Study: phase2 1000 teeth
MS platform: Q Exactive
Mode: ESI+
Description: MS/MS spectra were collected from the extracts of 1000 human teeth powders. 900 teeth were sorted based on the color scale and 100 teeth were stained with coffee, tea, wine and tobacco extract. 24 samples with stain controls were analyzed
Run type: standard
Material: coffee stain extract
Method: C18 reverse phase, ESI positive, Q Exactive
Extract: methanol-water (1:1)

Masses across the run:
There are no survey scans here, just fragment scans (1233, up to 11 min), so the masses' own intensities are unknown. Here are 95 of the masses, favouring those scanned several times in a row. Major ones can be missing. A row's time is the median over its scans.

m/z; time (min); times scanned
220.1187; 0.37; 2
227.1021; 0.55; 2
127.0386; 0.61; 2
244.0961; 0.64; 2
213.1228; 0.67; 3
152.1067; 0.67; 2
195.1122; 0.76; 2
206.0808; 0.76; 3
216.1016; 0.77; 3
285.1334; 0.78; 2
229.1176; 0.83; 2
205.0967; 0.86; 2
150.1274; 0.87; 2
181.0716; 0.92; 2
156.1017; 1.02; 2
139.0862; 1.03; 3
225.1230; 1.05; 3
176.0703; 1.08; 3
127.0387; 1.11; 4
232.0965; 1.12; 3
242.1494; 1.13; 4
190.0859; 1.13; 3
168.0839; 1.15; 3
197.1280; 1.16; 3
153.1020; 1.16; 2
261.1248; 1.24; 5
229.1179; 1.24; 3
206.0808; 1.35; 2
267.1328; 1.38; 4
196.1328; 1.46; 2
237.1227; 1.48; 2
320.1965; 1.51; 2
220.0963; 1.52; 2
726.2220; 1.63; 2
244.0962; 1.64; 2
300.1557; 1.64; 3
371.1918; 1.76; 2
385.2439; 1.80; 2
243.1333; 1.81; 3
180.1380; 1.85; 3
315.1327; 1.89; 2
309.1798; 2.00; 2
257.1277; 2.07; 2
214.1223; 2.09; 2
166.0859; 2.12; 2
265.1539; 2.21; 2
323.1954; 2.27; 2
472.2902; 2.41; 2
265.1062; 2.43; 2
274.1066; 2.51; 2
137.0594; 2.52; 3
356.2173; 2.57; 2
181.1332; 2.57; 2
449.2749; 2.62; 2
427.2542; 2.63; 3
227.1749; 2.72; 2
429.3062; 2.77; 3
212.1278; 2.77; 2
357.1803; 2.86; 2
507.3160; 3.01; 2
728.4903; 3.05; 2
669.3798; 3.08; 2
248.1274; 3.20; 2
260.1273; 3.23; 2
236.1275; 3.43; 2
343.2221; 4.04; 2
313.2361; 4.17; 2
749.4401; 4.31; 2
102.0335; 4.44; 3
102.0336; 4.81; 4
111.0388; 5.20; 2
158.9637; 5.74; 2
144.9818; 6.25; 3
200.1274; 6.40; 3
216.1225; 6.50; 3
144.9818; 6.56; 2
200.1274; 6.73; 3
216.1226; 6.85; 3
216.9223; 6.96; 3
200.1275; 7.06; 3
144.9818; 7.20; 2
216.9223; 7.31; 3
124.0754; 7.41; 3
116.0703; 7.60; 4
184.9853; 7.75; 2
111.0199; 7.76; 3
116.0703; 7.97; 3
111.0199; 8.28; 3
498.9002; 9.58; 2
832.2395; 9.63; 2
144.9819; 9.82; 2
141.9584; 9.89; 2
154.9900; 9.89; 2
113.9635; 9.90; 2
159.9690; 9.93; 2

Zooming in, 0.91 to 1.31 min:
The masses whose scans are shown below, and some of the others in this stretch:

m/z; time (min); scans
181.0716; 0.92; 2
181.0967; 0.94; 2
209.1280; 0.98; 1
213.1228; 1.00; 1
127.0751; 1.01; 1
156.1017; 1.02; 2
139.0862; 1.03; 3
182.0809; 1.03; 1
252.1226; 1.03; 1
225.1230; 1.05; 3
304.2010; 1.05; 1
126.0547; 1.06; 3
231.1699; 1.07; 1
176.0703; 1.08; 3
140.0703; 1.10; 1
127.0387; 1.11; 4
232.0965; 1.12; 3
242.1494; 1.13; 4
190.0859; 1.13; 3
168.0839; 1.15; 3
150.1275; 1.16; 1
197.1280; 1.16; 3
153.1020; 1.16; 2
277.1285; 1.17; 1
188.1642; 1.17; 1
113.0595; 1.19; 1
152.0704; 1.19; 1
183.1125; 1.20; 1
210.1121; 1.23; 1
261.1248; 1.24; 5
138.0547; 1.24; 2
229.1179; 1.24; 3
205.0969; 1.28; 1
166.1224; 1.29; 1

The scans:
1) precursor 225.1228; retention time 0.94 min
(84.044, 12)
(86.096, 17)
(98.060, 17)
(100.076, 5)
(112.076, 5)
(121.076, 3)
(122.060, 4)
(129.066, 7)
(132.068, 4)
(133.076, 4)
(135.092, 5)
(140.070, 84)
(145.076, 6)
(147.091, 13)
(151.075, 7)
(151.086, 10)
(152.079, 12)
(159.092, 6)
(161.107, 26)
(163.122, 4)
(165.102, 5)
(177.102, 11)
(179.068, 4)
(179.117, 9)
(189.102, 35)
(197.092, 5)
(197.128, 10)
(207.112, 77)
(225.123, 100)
The ion is C11H17N2O3+. (p = 0.99).
Peak assignments:
- 84.044 = C4H6NO+
- 86.096 = C5H12N+
- 98.060 = C5H8NO+
- 100.076 = C5H10NO+
- 112.076 = C6H10NO+
- 121.076 = C7H9N2+
- 122.060 = C7H8NO+
- 129.066 = C5H9N2O2+ loss of C6H8O
- 133.076 = C8H9N2+ loss of C3H8O3
- 135.092 = C8H11N2+ loss of C3H6O3
- 140.070 = C7H10NO2+ loss of C4H7NO
- 145.076 = C9H9N2+
- 147.091 = C9H11N2+ loss of C2H6O3
- 151.075 = C9H11O2+ loss of C2H6N2O
- 151.086 = C8H11N2O+ loss of C3H6O2
- 159.092 = C10H11N2+
- 161.107 = C10H13N2+ loss of CH2O2 + H2O
- 163.122 = C10H15N2+ loss of CH2O3
- 165.102 = C9H13N2O+ loss of C2H4O2
- 177.102 = C10H13N2O+ loss of CH4O2
- 179.117 = C10H15N2O+ loss of CH2O2
- 189.102 = C11H13N2O+ loss of 2 H2O
- 197.092 = C9H13N2O3+ loss of C2H4
- 197.128 = C10H17N2O2+ loss of CO
- 207.112 = C11H15N2O2+ loss of H2O
- 225.123 = C11H17N2O3+ precursor

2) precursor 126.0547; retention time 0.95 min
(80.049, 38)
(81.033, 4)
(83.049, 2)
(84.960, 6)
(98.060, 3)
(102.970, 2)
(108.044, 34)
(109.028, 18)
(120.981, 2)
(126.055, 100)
The ion is C6H8NO2+. (p = 1.00). Likely class: Phenols.
Peak assignments:
- 80.049 = C5H6N+ loss of CH2O2
- 81.033 = C5H5O+ loss of CH3NO
- 83.049 = C5H7O+ loss of HNCO
- 98.060 = C5H8NO+ loss of CO
- 108.044 = C6H6NO+ loss of H2O
- 109.028 = C6H5O2+ loss of NH3
- 126.055 = C6H8NO2+ precursor

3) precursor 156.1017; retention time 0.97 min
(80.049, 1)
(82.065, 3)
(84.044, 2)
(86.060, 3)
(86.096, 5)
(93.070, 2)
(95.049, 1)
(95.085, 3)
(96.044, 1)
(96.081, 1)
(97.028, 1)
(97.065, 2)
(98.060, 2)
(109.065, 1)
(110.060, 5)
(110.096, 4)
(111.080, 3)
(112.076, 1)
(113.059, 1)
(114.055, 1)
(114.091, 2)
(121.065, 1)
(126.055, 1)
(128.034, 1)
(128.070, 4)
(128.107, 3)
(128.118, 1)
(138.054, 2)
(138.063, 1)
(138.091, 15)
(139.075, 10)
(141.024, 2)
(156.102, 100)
C8H14NO2+; most likely C8H13NO2 as [M+H]+. No structure assigned. (p = 0.88).
Peak assignments:
- 80.049 = C5H6N+ loss of C3H8O2
- 82.065 = C5H8N+ loss of C3H6O2
- 84.044 = C4H6NO+ loss of C4H8O
- 86.060 = C4H8NO+ loss of C4H6O
- 86.096 = C5H12N+ loss of C3H2O2
- 93.070 = C7H9+ loss of CH5NO2
- 95.049 = C6H7O+ loss of C2H7NO
- 95.085 = C7H11+ loss of CH3NO2
- 96.044 = C5H6NO+ loss of C3H8O
- 96.081 = C6H10N+ loss of C2H4O2
- 97.028 = C5H5O2+ loss of C3H9N
- 97.065 = C6H9O+ loss of C2H5NO
- 98.060 = C5H8NO+ loss of C3H6O
- 109.065 = C7H9O+ loss of CH5NO
- 110.060 = C6H8NO+ loss of C2H6O
- 110.096 = C7H12N+ loss of CH2O2
- 111.080 = C7H11O+ loss of CH3NO
- 112.076 = C6H10NO+ loss of C2H4O
- 113.059 = C6H9O2+ loss of C2H5N
- 114.055 = C5H8NO2+ loss of C3H6
- 114.091 = C6H12NO+ loss of C2H2O
- 121.065 = C8H9O+ loss of H2O + NH3
- 126.055 = C6H8NO2+ loss of C2H6
- 128.070 = C6H10NO2+ loss of C2H4
- 128.107 = C7H14NO+ loss of CO
- 138.091 = C8H12NO+ loss of H2O
- 139.075 = C8H11O2+ loss of NH3
- 156.102 = C8H14NO2+ precursor

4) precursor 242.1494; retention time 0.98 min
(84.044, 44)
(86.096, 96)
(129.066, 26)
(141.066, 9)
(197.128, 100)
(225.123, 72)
[M+H]+ of C11H19N3O3; a weak lead is CC(C)CC1NC(=O)C(CCC(N)=O)NC1=O or something close to it. (p = 0.64). Likely class: Carboxylic acids and derivatives.
Peak assignments:
- 84.044 = C4H6NO+
- 86.096 = C5H12N+
- 129.066 = C5H9N2O2+
- 141.066 = C6H9N2O2+
- 197.128 = C10H17N2O2+ loss of CH3NO
- 225.123 = C11H17N2O3+ loss of NH3

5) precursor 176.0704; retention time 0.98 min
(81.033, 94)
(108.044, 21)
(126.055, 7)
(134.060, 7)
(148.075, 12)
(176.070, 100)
The ion is C10H10NO2+. (p = 1.00).
Peak assignments:
- 81.033 = C5H5O+ loss of C5H5NO
- 108.044 = C6H6NO+ loss of C4H4O
- 126.055 = C6H8NO2+ loss of C4H2
- 134.060 = C8H8NO+ loss of C2H2O
- 148.075 = C9H10NO+ loss of CO
- 176.070 = C10H10NO2+ precursor

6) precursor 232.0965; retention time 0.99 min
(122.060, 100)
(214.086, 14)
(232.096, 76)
The ion is C13H14NO3+. (p = 0.99).
Peak assignments:
- 122.060 = C7H8NO+
- 214.086 = C13H12NO2+ loss of H2O
- 232.096 = C13H14NO3+ precursor

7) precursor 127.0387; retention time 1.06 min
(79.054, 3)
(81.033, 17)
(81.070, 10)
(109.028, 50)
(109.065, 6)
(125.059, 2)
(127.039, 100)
The ion is C6H7O3+. (p = 1.00).
Peak assignments:
- 81.033 = C5H5O+ loss of CH2O2
- 109.028 = C6H5O2+ loss of H2O
- 127.039 = C6H7O3+ precursor

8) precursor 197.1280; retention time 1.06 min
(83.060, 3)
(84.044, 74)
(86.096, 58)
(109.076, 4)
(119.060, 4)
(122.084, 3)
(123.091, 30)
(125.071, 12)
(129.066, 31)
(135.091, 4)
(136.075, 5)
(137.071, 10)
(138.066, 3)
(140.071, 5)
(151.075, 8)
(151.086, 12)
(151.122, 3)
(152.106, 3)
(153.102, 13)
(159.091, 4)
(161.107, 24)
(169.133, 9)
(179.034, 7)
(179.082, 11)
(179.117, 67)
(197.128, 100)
The ion is C10H17N2O2+. (p = 1.00).
Peak assignments:
- 83.060 = C4H7N2+
- 84.044 = C4H6NO+
- 86.096 = C5H12N+
- 109.076 = C6H9N2+ loss of C4H8O2
- 119.060 = C7H7N2+
- 123.091 = C7H11N2+ loss of C3H6O2
- 125.071 = C6H9N2O+ loss of C4H8O
- 129.066 = C5H9N2O2+ loss of C5H8
- 135.091 = C8H11N2+ loss of C2H6O2
- 136.075 = C8H10NO+ loss of C2H7NO
- 137.071 = C7H9N2O+ loss of C3H8O
- 151.075 = C9H11O2+ loss of CH6N2
- 151.086 = C8H11N2O+ loss of C2H6O
- 151.122 = C9H15N2+ loss of CH2O2
- 152.106 = C9H14NO+ loss of CH3NO
- 153.102 = C8H13N2O+ loss of C2H4O
- 161.107 = C10H13N2+ loss of 2 H2O
- 169.133 = C9H17N2O+ loss of CO
- 179.117 = C10H15N2O+ loss of H2O
- 197.128 = C10H17N2O2+ precursor

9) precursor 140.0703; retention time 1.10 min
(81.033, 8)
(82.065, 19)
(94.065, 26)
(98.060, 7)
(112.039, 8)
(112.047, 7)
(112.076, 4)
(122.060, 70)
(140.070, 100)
The ion is C7H10NO2+. (p = 1.00).
Peak assignments:
- 81.033 = C5H5O+ loss of C2H5NO
- 82.065 = C5H8N+ loss of C2H2O2
- 94.065 = C6H8N+ loss of CH2O2
- 98.060 = C5H8NO+ loss of C2H2O
- 112.039 = C5H6NO2+ loss of C2H4
- 112.076 = C6H10NO+ loss of CO
- 122.060 = C7H8NO+ loss of H2O
- 140.070 = C7H10NO2+ precursor

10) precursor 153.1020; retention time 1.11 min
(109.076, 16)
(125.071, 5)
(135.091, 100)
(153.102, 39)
The ion is C8H13N2O+. (p = 0.95).
Peak assignments:
- 109.076 = C6H9N2+ loss of C2H4O
- 125.071 = C6H9N2O+ loss of C2H4
- 135.091 = C8H11N2+ loss of H2O
- 153.102 = C8H13N2O+ precursor

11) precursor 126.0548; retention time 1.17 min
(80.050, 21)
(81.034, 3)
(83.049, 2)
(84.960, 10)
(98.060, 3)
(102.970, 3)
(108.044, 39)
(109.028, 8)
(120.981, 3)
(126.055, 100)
The ion is C6H8NO2+. (p = 1.00). Likely class: Phenols.
Peak assignments:
- 80.050 = C5H6N+ loss of CH2O2
- 81.034 = C5H5O+ loss of CH3NO
- 83.049 = C5H7O+ loss of HNCO
- 98.060 = C5H8NO+ loss of CO
- 108.044 = C6H6NO+ loss of H2O
- 109.028 = C6H5O2+ loss of NH3
- 126.055 = C6H8NO2+ precursor

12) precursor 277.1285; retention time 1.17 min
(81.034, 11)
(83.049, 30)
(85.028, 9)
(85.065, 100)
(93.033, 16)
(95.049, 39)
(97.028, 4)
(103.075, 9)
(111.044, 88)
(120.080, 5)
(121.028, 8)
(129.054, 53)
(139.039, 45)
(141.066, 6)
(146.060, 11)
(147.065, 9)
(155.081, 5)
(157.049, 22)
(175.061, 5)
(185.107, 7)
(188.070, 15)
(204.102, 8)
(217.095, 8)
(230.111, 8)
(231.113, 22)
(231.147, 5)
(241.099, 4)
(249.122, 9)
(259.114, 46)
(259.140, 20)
Candidate ion formulas, none certain: C13H17N4O3+ 0.33. Fragments with one fitting formula: 157.049 C7H9O4+, 147.065 C6H11O4+, 141.066 C6H9N2O2+, 129.054 C6H9O3+, 120.080 C8H10N+, 111.044 C6H7O2+, 103.075 C5H11O2+, 95.049 C6H7O+, 85.065 C5H9O+, 85.028 C4H5O2+, 83.049 C5H7O+, 81.034 C5H5O+.

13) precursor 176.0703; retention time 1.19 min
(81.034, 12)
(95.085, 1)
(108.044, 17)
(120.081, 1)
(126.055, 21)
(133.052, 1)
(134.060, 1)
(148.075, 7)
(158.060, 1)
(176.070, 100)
The ion is C10H10NO2+. (p = 1.00).
Peak assignments:
- 81.034 = C5H5O+ loss of C5H5NO
- 108.044 = C6H6NO+ loss of C4H4O
- 120.081 = C8H10N+ loss of C2O2
- 126.055 = C6H8NO2+ loss of C4H2
- 134.060 = C8H8NO+ loss of C2H2O
- 148.075 = C9H10NO+ loss of CO
- 158.060 = C10H8NO+ loss of H2O
- 176.070 = C10H10NO2+ precursor

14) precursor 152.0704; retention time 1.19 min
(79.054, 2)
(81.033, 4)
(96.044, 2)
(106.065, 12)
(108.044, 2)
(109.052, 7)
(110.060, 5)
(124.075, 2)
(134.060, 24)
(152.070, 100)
The ion is C8H10NO2+. (p = 1.00).
Peak assignments:
- 79.054 = C6H7+ loss of C2H3NO2
- 81.033 = C5H5O+ loss of C3H5NO
- 96.044 = C5H6NO+ loss of C3H4O
- 106.065 = C7H8N+ loss of CH2O2
- 108.044 = C6H6NO+ loss of C2H4O
- 109.052 = C6H7NO+•
- 110.060 = C6H8NO+ loss of C2H2O
- 124.075 = C7H10NO+ loss of CO
- 134.060 = C8H8NO+ loss of H2O
- 152.070 = C8H10NO2+ precursor

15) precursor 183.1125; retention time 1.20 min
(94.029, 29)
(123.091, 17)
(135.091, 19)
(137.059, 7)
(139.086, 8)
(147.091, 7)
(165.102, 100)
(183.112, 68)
The ion is C9H15N2O2+. May be an in-source fragment. (p = 1.00).
Peak assignments:
- 94.029 = C5H4NO+ loss of C4H11NO
- 123.091 = C7H11N2+ loss of C2H4O2
- 135.091 = C8H11N2+ loss of CH4O2
- 137.059 = C8H9O2+ loss of CH6N2
- 139.086 = C7H11N2O+ loss of C2H4O
- 147.091 = C9H11N2+ loss of 2 H2O
- 165.102 = C9H13N2O+ loss of H2O
- 183.112 = C9H15N2O2+ precursor

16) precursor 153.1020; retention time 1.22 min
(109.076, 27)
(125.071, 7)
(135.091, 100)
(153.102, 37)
The ion is C8H13N2O+. (p = 0.95).
Peak assignments:
- 109.076 = C6H9N2+ loss of C2H4O
- 125.071 = C6H9N2O+ loss of C2H4
- 135.091 = C8H11N2+ loss of H2O
- 153.102 = C8H13N2O+ precursor

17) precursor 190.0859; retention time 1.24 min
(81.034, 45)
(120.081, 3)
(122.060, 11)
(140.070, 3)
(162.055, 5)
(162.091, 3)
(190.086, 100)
The ion is C11H12NO2+. (p = 0.99).
Peak assignments:
- 81.034 = C5H5O+
- 120.081 = C8H10N+ loss of C3H2O2
- 122.060 = C7H8NO+ loss of C4H4O
- 140.070 = C7H10NO2+ loss of C4H2
- 162.055 = C9H8NO2+ loss of C2H4
- 162.091 = C10H12NO+ loss of CO
- 190.086 = C11H12NO2+ precursor

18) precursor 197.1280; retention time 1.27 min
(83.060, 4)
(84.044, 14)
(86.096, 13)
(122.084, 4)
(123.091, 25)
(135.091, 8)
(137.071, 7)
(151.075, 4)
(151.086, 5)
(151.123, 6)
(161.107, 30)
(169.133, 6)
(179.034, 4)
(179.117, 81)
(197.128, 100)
The ion is C10H17N2O2+. (p = 0.99).
Peak assignments:
- 83.060 = C4H7N2+
- 84.044 = C4H6NO+
- 86.096 = C5H12N+
- 123.091 = C7H11N2+ loss of C3H6O2
- 135.091 = C8H11N2+ loss of C2H6O2
- 137.071 = C7H9N2O+ loss of C3H8O
- 151.075 = C9H11O2+ loss of CH6N2
- 151.086 = C8H11N2O+ loss of C2H6O
- 151.123 = C9H15N2+ loss of CH2O2
- 161.107 = C10H13N2+ loss of 2 H2O
- 169.133 = C9H17N2O+ loss of CO
- 179.117 = C10H15N2O+ loss of H2O
- 197.128 = C10H17N2O2+ precursor

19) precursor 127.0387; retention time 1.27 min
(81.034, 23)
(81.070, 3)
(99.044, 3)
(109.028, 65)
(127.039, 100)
The ion is C6H7O3+. (p = 1.00).
Peak assignments:
- 81.034 = C5H5O+ loss of CH2O2
- 99.044 = C5H7O2+ loss of CO
- 109.028 = C6H5O2+ loss of H2O
- 127.039 = C6H7O3+ precursor

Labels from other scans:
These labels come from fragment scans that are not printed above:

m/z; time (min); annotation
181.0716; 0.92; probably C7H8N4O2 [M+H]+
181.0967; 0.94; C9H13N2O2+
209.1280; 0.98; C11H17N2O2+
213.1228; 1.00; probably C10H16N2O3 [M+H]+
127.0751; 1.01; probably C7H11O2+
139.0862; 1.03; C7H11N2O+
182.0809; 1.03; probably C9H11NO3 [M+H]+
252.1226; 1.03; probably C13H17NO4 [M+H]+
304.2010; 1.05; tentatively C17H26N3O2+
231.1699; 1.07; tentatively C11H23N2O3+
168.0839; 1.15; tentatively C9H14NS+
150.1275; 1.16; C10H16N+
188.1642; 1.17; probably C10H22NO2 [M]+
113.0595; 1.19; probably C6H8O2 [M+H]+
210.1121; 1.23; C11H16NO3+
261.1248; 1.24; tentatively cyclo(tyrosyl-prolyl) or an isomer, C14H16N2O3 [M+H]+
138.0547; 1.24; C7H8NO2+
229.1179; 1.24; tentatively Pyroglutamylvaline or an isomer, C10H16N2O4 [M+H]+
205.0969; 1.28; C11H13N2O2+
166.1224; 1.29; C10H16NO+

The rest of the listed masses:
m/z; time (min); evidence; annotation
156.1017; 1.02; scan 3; probably C8H13NO2 [M+H]+
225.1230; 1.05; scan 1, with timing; probably [M+H-NH3]+ of the molecule that gives 242.1494 (tentatively CC(C)CC1NC(=O)C(CCC(N)=O)NC1=O or an isomer)
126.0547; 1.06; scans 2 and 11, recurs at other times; C6H8NO2+ (perhaps background, or a peak's tail)
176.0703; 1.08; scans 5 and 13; C10H10NO2+
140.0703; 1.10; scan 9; C7H10NO2+
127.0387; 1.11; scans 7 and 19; C6H7O3+
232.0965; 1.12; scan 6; C13H14NO3+
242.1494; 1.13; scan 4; tentatively CC(C)CC1NC(=O)C(CCC(N)=O)NC1=O or an isomer, C11H19N3O3 [M+H]+
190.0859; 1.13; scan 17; C11H12NO2+
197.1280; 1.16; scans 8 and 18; C10H17N2O2+
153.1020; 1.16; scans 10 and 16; C8H13N2O+
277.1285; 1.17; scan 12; unlabelled
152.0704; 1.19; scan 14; C8H10NO2+
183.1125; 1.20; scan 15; C9H15N2O2+

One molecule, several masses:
- At 1.13 min, 2 masses probably come from one molecule, tentatively CC(C)CC1NC(=O)C(CCC(N)=O)NC1=O or an isomer (C11H19N3O3): 242.1494 [M+H]+ and 225.1230 [M+H-NH3]+.